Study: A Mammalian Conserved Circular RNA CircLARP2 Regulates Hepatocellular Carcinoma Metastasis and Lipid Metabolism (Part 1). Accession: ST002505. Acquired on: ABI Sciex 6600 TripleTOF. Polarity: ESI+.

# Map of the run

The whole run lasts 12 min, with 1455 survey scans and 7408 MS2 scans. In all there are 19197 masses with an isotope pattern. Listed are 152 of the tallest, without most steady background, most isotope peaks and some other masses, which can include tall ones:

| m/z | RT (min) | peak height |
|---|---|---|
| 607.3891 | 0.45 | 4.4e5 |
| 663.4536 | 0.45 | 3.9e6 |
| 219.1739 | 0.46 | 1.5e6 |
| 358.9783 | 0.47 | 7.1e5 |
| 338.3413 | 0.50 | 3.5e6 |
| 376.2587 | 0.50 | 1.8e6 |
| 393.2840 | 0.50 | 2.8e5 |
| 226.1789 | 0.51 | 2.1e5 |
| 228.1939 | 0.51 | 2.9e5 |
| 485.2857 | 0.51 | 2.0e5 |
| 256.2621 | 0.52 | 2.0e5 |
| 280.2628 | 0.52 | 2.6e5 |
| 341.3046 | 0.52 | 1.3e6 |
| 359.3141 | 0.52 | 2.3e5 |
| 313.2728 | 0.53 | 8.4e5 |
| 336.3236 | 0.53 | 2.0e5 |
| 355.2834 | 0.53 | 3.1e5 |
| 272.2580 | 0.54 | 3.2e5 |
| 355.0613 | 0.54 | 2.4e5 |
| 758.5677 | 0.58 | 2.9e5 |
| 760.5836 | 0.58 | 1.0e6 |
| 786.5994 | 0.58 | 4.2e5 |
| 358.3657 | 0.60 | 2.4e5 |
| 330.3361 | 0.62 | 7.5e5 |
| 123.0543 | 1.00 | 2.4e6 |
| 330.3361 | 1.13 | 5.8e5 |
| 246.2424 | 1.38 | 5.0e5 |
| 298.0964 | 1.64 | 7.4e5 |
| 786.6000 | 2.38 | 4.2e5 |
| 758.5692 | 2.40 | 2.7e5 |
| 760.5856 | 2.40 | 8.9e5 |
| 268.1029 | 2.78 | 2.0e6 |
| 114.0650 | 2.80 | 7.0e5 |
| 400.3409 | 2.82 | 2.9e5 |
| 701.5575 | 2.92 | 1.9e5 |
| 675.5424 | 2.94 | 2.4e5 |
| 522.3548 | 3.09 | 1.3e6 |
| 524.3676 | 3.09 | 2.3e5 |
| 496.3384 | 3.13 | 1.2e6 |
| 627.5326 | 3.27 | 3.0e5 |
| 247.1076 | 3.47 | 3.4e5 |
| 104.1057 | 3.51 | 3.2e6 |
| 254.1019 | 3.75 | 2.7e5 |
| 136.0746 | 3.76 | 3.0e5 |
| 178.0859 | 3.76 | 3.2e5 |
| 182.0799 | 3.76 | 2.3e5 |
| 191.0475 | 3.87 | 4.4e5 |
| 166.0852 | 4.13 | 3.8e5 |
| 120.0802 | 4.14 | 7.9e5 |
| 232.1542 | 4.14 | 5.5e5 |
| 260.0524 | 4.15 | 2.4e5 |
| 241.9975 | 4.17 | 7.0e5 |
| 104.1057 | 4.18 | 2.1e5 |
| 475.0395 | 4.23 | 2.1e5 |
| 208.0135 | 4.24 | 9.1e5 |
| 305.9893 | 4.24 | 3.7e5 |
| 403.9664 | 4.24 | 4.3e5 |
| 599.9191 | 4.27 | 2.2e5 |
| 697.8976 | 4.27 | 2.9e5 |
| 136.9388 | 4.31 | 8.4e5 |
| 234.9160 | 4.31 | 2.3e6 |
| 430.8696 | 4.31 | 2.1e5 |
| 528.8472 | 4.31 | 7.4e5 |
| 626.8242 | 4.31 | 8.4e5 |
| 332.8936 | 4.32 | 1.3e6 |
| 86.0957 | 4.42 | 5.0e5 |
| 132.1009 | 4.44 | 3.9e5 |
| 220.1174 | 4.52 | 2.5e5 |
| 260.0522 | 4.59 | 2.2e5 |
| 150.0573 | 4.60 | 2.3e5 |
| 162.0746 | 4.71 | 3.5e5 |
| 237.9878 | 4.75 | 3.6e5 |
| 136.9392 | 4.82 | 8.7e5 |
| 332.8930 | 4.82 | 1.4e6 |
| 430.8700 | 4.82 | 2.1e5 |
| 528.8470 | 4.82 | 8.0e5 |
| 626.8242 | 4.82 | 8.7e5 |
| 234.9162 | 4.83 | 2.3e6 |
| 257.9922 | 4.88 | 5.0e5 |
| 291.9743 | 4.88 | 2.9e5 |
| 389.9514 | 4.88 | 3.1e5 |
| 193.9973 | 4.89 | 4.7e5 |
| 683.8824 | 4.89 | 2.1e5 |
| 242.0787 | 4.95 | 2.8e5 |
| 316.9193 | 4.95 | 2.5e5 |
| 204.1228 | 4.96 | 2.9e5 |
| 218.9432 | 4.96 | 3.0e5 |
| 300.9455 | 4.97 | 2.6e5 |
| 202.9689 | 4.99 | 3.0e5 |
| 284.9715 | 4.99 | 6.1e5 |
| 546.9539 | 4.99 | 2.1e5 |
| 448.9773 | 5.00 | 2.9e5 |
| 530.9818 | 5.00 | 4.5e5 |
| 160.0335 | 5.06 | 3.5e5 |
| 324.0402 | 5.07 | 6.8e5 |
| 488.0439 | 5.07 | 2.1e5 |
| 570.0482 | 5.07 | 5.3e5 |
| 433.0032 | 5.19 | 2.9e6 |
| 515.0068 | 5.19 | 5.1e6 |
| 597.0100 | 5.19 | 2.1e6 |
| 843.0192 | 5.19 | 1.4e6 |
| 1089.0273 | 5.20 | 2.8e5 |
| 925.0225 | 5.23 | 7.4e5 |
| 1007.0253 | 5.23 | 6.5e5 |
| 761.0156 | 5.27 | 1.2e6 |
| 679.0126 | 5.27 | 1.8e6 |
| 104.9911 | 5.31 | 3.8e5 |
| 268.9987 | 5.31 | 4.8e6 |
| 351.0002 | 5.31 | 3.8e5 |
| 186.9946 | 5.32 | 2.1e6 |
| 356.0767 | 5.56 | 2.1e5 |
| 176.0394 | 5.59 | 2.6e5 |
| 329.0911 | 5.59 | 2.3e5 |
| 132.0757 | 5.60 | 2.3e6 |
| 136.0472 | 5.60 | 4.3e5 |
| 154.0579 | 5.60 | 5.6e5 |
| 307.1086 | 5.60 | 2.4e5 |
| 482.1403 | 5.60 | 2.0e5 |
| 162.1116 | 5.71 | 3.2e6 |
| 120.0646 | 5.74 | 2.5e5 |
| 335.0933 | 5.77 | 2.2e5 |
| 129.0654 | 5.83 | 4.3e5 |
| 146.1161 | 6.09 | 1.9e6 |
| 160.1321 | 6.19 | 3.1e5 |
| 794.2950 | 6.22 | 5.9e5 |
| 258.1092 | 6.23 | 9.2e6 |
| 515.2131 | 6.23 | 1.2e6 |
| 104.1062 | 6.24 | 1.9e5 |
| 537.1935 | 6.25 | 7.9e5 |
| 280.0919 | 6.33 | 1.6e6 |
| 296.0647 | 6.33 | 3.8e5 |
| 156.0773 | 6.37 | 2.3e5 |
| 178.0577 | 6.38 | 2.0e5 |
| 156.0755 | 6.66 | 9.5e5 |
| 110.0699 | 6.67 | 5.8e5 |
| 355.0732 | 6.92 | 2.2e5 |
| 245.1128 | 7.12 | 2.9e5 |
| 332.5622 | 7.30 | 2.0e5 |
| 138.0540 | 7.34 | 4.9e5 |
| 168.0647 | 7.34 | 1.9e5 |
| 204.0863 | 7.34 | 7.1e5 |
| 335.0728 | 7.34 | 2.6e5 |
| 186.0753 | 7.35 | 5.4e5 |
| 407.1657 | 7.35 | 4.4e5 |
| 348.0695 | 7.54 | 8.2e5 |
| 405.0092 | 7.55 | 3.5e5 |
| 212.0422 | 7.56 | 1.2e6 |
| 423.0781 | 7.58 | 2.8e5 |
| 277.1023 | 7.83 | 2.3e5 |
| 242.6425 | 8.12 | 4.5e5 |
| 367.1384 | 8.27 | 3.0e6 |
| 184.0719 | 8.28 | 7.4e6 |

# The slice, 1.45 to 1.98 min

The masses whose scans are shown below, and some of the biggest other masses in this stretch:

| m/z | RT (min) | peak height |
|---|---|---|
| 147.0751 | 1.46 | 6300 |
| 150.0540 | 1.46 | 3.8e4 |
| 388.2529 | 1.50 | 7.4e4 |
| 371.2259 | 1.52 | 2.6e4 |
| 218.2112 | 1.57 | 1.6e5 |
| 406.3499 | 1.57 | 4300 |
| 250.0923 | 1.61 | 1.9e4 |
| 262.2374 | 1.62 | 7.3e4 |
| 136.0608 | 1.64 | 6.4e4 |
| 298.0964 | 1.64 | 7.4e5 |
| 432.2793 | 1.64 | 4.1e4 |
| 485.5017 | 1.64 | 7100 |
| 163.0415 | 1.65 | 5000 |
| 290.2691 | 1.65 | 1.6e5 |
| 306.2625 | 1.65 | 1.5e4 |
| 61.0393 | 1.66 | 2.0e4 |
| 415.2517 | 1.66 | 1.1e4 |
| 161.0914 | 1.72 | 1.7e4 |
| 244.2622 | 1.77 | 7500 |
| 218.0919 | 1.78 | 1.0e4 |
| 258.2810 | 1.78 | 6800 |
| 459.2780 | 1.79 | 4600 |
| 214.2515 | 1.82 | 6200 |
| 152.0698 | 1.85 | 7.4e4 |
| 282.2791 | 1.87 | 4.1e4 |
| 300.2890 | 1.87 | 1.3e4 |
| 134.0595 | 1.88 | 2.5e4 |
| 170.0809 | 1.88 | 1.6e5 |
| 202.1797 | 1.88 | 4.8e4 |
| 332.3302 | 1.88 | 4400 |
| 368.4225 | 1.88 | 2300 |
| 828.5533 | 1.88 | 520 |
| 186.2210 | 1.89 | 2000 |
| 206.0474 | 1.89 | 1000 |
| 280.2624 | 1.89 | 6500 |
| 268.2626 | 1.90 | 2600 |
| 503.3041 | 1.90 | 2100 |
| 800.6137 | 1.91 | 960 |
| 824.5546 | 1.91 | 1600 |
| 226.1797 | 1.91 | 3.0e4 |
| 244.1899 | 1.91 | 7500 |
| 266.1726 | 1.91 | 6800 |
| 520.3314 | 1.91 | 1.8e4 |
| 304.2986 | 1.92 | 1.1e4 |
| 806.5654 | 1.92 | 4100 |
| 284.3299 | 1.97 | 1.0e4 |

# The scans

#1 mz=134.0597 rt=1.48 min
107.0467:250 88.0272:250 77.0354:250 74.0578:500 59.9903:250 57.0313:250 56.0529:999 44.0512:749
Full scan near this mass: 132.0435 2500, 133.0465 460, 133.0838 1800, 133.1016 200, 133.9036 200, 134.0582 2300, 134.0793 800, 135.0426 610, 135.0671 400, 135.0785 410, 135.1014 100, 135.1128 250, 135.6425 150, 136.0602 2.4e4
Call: Composition C8H8NO+; not identified further. This scan alone may not settle the call. Some main peaks are unassigned, so the spectrum may be mixed.

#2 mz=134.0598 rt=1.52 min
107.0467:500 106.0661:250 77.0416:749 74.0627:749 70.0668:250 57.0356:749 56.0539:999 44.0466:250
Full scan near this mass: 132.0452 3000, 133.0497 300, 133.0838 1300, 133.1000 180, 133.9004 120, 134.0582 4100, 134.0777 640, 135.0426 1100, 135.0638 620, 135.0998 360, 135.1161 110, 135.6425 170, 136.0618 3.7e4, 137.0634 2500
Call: Composition C8H8NO+; not identified further. This scan alone may not settle the call. Some main peaks are unassigned, so the spectrum may be mixed.

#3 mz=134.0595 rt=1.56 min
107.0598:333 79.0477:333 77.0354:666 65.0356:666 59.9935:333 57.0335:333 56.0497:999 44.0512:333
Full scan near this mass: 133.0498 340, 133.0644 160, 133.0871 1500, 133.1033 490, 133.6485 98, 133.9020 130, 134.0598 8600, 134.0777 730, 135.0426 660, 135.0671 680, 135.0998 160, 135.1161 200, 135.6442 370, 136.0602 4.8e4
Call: Composition C8H8NO+; not identified further. This scan alone may not settle the call. Some main peaks are unassigned, so the spectrum may be mixed.

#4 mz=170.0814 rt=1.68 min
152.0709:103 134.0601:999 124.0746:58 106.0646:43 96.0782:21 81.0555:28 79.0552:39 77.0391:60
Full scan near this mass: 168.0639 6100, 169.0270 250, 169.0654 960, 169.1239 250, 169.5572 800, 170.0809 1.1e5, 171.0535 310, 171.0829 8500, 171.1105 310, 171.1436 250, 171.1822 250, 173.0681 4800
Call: Neutral formula C8H11NO3 ([M+H]+); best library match pyridoxine, SMILES c1(CO)cnc(C)c(O)c1CO. Stereochemistry is not determined.
Peaks: 77.0391 C6H5+ loss of C2H7NO3 | 79.0552 C6H7+ loss of C2H5NO3 | 106.0646 C7H8N+ loss of CH2O2 + H2O | 124.0746 C7H10NO+ loss of CH2O2 | 134.0601 C8H8NO+ loss of 2 H2O | 152.0709 C8H10NO2+ loss of H2O

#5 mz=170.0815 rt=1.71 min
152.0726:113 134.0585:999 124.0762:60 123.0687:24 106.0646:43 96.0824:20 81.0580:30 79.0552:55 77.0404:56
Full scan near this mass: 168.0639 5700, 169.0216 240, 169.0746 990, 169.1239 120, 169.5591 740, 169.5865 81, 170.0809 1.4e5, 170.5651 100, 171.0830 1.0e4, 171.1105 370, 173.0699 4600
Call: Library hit: pyridoxine; C8H11NO3; [M+H]+; Cc1ncc(CO)c(CO)c1O. A positional isomer or stereoisomer could give the same spectrum.
Peaks: 79.0552 C6H7+ loss of C2H5NO3 | 106.0646 C7H8N+ loss of CH2O2 + H2O | 124.0762 C7H10NO+ loss of CH2O2 | 134.0585 C8H8NO+ loss of 2 H2O

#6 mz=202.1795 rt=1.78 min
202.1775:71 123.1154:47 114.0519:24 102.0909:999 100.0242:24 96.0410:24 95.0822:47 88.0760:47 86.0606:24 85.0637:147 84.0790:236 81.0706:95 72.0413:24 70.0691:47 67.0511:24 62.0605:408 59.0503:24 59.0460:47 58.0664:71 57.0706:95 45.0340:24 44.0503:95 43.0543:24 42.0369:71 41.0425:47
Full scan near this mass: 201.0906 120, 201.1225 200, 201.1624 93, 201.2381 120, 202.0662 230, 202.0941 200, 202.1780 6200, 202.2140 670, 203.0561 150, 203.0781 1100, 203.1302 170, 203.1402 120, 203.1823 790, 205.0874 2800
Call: [M+H]+, C11H23NO2, CC1(C)CC(O)CC(C)(C)N1CCO, 4-Hydroxy-1-(2-hydroxyethyl)-2,2,6,6-tetramethylpiperidine [level 2] Isomers are not excluded.
Peaks: 44.0503 C2H6N+ | 45.0340 C2H5O+ | 57.0706 C4H9+ | 58.0664 C3H8N+ | 59.0503 C3H7O+ | 62.0605 C2H8NO+ | 81.0706 C6H9+ | 85.0637 C5H9O+ | 102.0909 C5H12NO+ | 123.1154 C9H15+ | 202.1775 precursor

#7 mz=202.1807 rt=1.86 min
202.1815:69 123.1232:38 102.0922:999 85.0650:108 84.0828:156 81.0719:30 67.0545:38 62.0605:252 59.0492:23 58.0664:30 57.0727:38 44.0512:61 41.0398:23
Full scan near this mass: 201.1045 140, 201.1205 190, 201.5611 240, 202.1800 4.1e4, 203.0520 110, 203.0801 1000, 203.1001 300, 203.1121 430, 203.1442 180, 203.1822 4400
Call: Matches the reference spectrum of 4-Hydroxy-1-(2-hydroxyethyl)-2,2,6,6-tetramethylpiperidine. Formula C11H23NO2, ion [M+H]+, structure CC1(C)CC(O)CC(C)(C)N1CCO. No standard was run, so an isomer is possible.
Peaks: 58.0664 C3H8N+ | 62.0605 C2H8NO+ | 67.0545 C5H7+ | 85.0650 C5H9O+ | 102.0922 C5H12NO+ | 202.1815 precursor

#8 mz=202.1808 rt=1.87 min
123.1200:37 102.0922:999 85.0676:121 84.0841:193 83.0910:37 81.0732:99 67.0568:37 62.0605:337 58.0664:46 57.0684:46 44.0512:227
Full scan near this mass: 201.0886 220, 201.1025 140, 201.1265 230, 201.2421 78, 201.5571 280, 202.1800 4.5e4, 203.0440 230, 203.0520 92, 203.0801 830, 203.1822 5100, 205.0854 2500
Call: Neutral formula C11H23NO2 ([M+H]+); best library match 4-Hydroxy-1-(2-hydroxyethyl)-2,2,6,6-tetramethylpiperidine, SMILES CC1(C)CC(O)CC(C)(C)N1CCO.
Peaks: 57.0684 C4H9+ | 58.0664 C3H8N+ | 62.0605 C2H8NO+ | 102.0922 C5H12NO+

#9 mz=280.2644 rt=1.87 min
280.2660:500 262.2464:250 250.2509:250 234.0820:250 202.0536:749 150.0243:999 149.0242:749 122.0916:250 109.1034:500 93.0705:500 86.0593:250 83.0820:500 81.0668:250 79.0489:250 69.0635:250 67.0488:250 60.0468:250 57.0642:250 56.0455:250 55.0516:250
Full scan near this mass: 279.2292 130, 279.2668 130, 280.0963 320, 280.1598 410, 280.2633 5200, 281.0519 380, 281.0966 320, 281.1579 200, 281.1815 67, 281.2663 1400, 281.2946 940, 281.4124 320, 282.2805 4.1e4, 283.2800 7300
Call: Low-mass fragments fit 93.0705 C7H9+, 86.0593 C4H8NO+.

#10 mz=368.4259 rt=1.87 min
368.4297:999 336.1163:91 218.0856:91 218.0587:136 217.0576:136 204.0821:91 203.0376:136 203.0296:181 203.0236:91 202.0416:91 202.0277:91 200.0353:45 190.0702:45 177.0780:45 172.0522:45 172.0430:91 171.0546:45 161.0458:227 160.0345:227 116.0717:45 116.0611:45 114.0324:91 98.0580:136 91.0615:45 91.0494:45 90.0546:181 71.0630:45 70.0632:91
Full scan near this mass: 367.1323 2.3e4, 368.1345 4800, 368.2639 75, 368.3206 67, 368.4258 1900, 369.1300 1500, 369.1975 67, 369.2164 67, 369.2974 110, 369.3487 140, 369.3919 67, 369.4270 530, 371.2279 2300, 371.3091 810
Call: Low-mass fragments fit 116.0717 C5H10NO2+, 90.0546 C3H8NO2+. The spectrum may be mixed.

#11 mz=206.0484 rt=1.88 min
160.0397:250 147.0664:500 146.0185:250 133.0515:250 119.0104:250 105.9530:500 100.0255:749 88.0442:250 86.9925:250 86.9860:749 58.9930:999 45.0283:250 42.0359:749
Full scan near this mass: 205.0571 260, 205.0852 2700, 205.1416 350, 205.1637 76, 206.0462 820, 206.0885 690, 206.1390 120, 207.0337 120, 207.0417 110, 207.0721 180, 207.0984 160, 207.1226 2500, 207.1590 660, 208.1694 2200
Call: Best ion formula, uncertain: C7H12NO4S+. The call may need more than this one scan. Some main peaks are unassigned, so the spectrum may be mixed. The spectrum may be mixed.

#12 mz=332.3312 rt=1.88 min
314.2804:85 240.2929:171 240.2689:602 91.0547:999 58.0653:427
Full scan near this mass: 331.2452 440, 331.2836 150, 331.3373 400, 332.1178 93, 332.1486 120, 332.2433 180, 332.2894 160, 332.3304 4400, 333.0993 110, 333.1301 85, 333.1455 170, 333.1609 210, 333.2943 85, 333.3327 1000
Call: Benzyl-dimethyl-tetradecylammonium, CCCCCCCCCCCCCC[N+](C)(C)Cc1ccccc1 or a close isomer (C23H42N, [M]+). (p = 0.95).
Peaks: 58.0653 C3H8N+ | 91.0547 C7H7+ | 240.2689 C16H34N+ loss of C7H8

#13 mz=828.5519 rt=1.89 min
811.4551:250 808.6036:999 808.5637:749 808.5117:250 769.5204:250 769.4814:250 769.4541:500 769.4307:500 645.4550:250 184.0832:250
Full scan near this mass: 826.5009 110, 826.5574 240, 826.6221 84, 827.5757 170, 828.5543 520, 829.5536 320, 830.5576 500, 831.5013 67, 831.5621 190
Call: Best ion formula, uncertain: C46H80NNaO8P+. Another ion of the same compound would help confirm this.

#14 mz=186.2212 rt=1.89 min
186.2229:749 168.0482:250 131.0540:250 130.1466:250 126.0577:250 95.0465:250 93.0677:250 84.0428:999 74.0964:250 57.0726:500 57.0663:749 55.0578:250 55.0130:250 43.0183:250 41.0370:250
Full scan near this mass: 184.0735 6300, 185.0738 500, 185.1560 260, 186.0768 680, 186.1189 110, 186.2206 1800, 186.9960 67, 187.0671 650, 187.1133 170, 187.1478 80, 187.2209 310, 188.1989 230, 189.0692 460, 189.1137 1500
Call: Low-mass fragments fit 74.0964 C4H12N+.

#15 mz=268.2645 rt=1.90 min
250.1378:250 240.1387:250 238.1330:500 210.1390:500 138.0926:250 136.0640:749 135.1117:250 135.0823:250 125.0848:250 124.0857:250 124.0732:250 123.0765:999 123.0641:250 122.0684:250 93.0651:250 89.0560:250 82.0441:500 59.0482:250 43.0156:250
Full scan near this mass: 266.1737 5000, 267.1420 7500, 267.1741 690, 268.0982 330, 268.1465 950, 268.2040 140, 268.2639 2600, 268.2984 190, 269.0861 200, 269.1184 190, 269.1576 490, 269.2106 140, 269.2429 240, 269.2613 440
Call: Low-mass fragments fit 59.0482 C3H7O+.

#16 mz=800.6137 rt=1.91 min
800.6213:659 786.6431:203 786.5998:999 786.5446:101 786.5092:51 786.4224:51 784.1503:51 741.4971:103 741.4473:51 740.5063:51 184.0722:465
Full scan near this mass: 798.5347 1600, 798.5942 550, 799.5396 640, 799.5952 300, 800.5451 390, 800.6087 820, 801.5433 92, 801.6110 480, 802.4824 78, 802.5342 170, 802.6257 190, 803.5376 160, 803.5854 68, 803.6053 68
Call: C45H87NO8P+; most likely C45H86NO8P as [M+H]+. No structure assigned. (p = 0.80).
Peaks: 184.0722 C5H15NO4P+ | 786.5998 C44H85NO8P+ loss of CH2 | 800.6213 precursor

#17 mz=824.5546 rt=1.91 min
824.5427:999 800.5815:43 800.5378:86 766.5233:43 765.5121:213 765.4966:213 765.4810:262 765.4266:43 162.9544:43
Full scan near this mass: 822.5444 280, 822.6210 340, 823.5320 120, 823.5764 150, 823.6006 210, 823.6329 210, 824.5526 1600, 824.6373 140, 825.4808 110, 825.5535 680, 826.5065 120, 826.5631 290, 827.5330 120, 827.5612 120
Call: Likely the lipid PC 36:2 (C44H84NO8P, [M+K]+). Another ion of the same compound would help confirm this. (p = 0.77).
Peaks: 162.9544 C2H5KO4P+ | 765.4810 C41H75KO8P+ loss of C3H9N | 765.5121 C42H79KO7P+ loss of C2H5NO

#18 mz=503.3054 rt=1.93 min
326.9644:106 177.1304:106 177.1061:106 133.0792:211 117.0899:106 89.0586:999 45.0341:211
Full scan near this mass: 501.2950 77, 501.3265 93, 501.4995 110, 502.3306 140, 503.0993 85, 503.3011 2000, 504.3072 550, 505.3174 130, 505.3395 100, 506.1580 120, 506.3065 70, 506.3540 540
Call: Likely undecaethylene glycol, OCCOCCOCCOCCOCCOCCOCCOCCOCCOCCOCCO (C22H46O12, [M+H]+). This scan alone may not settle the call. (p = 0.80).
Peaks: 45.0341 C2H5O+ | 89.0586 C4H9O2+ from *CCOCCO | 117.0899 C6H13O2+
Chance of each structure for C22H46O12 [M+H]+: undecaethylene glycol, OCCOCCOCCOCCOCCOCCOCCOCCOCCOCCOCCO: 0.80 | other: 0.20

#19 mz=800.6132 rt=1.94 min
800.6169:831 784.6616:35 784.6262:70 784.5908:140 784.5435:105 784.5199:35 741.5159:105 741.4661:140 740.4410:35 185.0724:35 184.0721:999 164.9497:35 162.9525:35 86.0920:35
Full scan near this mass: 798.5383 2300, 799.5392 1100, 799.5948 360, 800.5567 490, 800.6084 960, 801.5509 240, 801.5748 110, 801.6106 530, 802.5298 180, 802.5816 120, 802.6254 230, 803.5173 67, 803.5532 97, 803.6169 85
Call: Composition C45H87NO8P+; not identified further. (p = 0.92).
Peaks: 184.0721 C5H15NO4P+ | 800.6169 precursor

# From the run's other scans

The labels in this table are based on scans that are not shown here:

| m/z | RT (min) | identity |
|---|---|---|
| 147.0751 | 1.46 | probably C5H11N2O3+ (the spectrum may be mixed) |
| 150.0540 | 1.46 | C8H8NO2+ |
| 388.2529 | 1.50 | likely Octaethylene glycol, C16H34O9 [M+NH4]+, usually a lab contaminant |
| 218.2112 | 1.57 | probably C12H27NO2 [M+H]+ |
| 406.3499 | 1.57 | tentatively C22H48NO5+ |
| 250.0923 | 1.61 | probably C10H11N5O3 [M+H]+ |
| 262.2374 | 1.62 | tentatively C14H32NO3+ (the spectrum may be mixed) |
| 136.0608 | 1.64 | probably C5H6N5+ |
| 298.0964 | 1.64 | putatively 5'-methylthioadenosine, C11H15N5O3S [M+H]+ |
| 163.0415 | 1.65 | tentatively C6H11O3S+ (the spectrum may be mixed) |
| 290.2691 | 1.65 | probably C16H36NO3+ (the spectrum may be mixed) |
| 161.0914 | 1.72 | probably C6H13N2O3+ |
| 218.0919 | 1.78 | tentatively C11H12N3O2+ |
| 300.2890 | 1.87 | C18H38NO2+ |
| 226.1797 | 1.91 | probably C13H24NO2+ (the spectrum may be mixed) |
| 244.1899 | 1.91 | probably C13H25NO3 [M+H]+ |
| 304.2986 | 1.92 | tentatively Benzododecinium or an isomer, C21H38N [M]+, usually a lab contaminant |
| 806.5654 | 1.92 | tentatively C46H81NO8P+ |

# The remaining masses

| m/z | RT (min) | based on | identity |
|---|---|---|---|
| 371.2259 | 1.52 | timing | probably [M+H]+ of the molecule that gives 388.2529 (likely Octaethylene glycol), usually a lab contaminant |
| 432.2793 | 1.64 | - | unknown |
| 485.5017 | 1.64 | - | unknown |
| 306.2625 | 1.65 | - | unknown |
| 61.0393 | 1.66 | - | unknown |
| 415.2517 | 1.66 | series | probably an ethoxylated polymer, in a series 44.026 Da apart in neutral mass |
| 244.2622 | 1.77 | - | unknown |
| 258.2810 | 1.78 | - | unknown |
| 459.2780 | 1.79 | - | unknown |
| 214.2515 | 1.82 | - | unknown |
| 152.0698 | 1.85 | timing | probably [M+H-H2O]+ of the molecule that gives 170.0809 (putatively pyridoxine) |
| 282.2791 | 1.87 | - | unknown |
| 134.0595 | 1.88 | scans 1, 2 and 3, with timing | probably [M+H-2H2O]+ of the molecule that gives 170.0809 (putatively pyridoxine) |
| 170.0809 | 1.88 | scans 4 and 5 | putatively pyridoxine, C8H11NO3 [M+H]+ |
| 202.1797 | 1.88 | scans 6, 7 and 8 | putatively 4-Hydroxy-1-(2-hydroxyethyl)-2,2,6,6-tetramethylpiperidine, C11H23NO2 [M+H]+, usually a lab contaminant |
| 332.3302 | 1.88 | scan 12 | Benzyl-dimethyl-tetradecylammonium or an isomer, C23H42N [M]+, usually a lab contaminant |
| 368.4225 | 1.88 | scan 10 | unknown |
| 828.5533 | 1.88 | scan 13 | tentatively C46H80NNaO8P+ |
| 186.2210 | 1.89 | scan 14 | unknown |
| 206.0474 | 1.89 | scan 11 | tentatively C7H12NO4S+ (the spectrum may be mixed) |
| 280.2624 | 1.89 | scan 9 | unknown |
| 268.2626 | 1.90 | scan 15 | unknown |
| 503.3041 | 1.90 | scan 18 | likely undecaethylene glycol, C22H46O12 [M+H]+, usually a lab contaminant |
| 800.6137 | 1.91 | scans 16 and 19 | probably C45H86NO8P [M+H]+ |
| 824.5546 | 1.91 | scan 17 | likely PC 36:2, C44H84NO8P [M+K]+ |
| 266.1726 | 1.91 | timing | probably [M+Na]+ of the molecule that gives 244.1899 (C13H25NO3) |
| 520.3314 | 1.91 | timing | probably [M+NH4]+ of the molecule that gives 503.3041 (likely undecaethylene glycol), usually a lab contaminant |
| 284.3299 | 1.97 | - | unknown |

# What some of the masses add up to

- At 1.50 min, 2 masses probably come from one molecule, likely Octaethylene glycol (C16H34O9), usually a lab contaminant: 388.2529 [M+NH4]+ and 371.2259 [M+H]+.
- At 1.88 min, 3 masses probably come from one molecule, putatively pyridoxine (C8H11NO3): 170.0809 [M+H]+, 152.0698 [M+H-H2O]+ and 134.0595 [M+H-2H2O]+.
- At 1.90 min, 2 masses probably come from one molecule, likely undecaethylene glycol (C22H46O12), usually a lab contaminant: 503.3041 [M+H]+ and 520.3314 [M+NH4]+.
- At 1.91 min, 2 masses probably come from one molecule, C13H25NO3: 244.1899 [M+H]+ and 266.1726 [M+Na]+.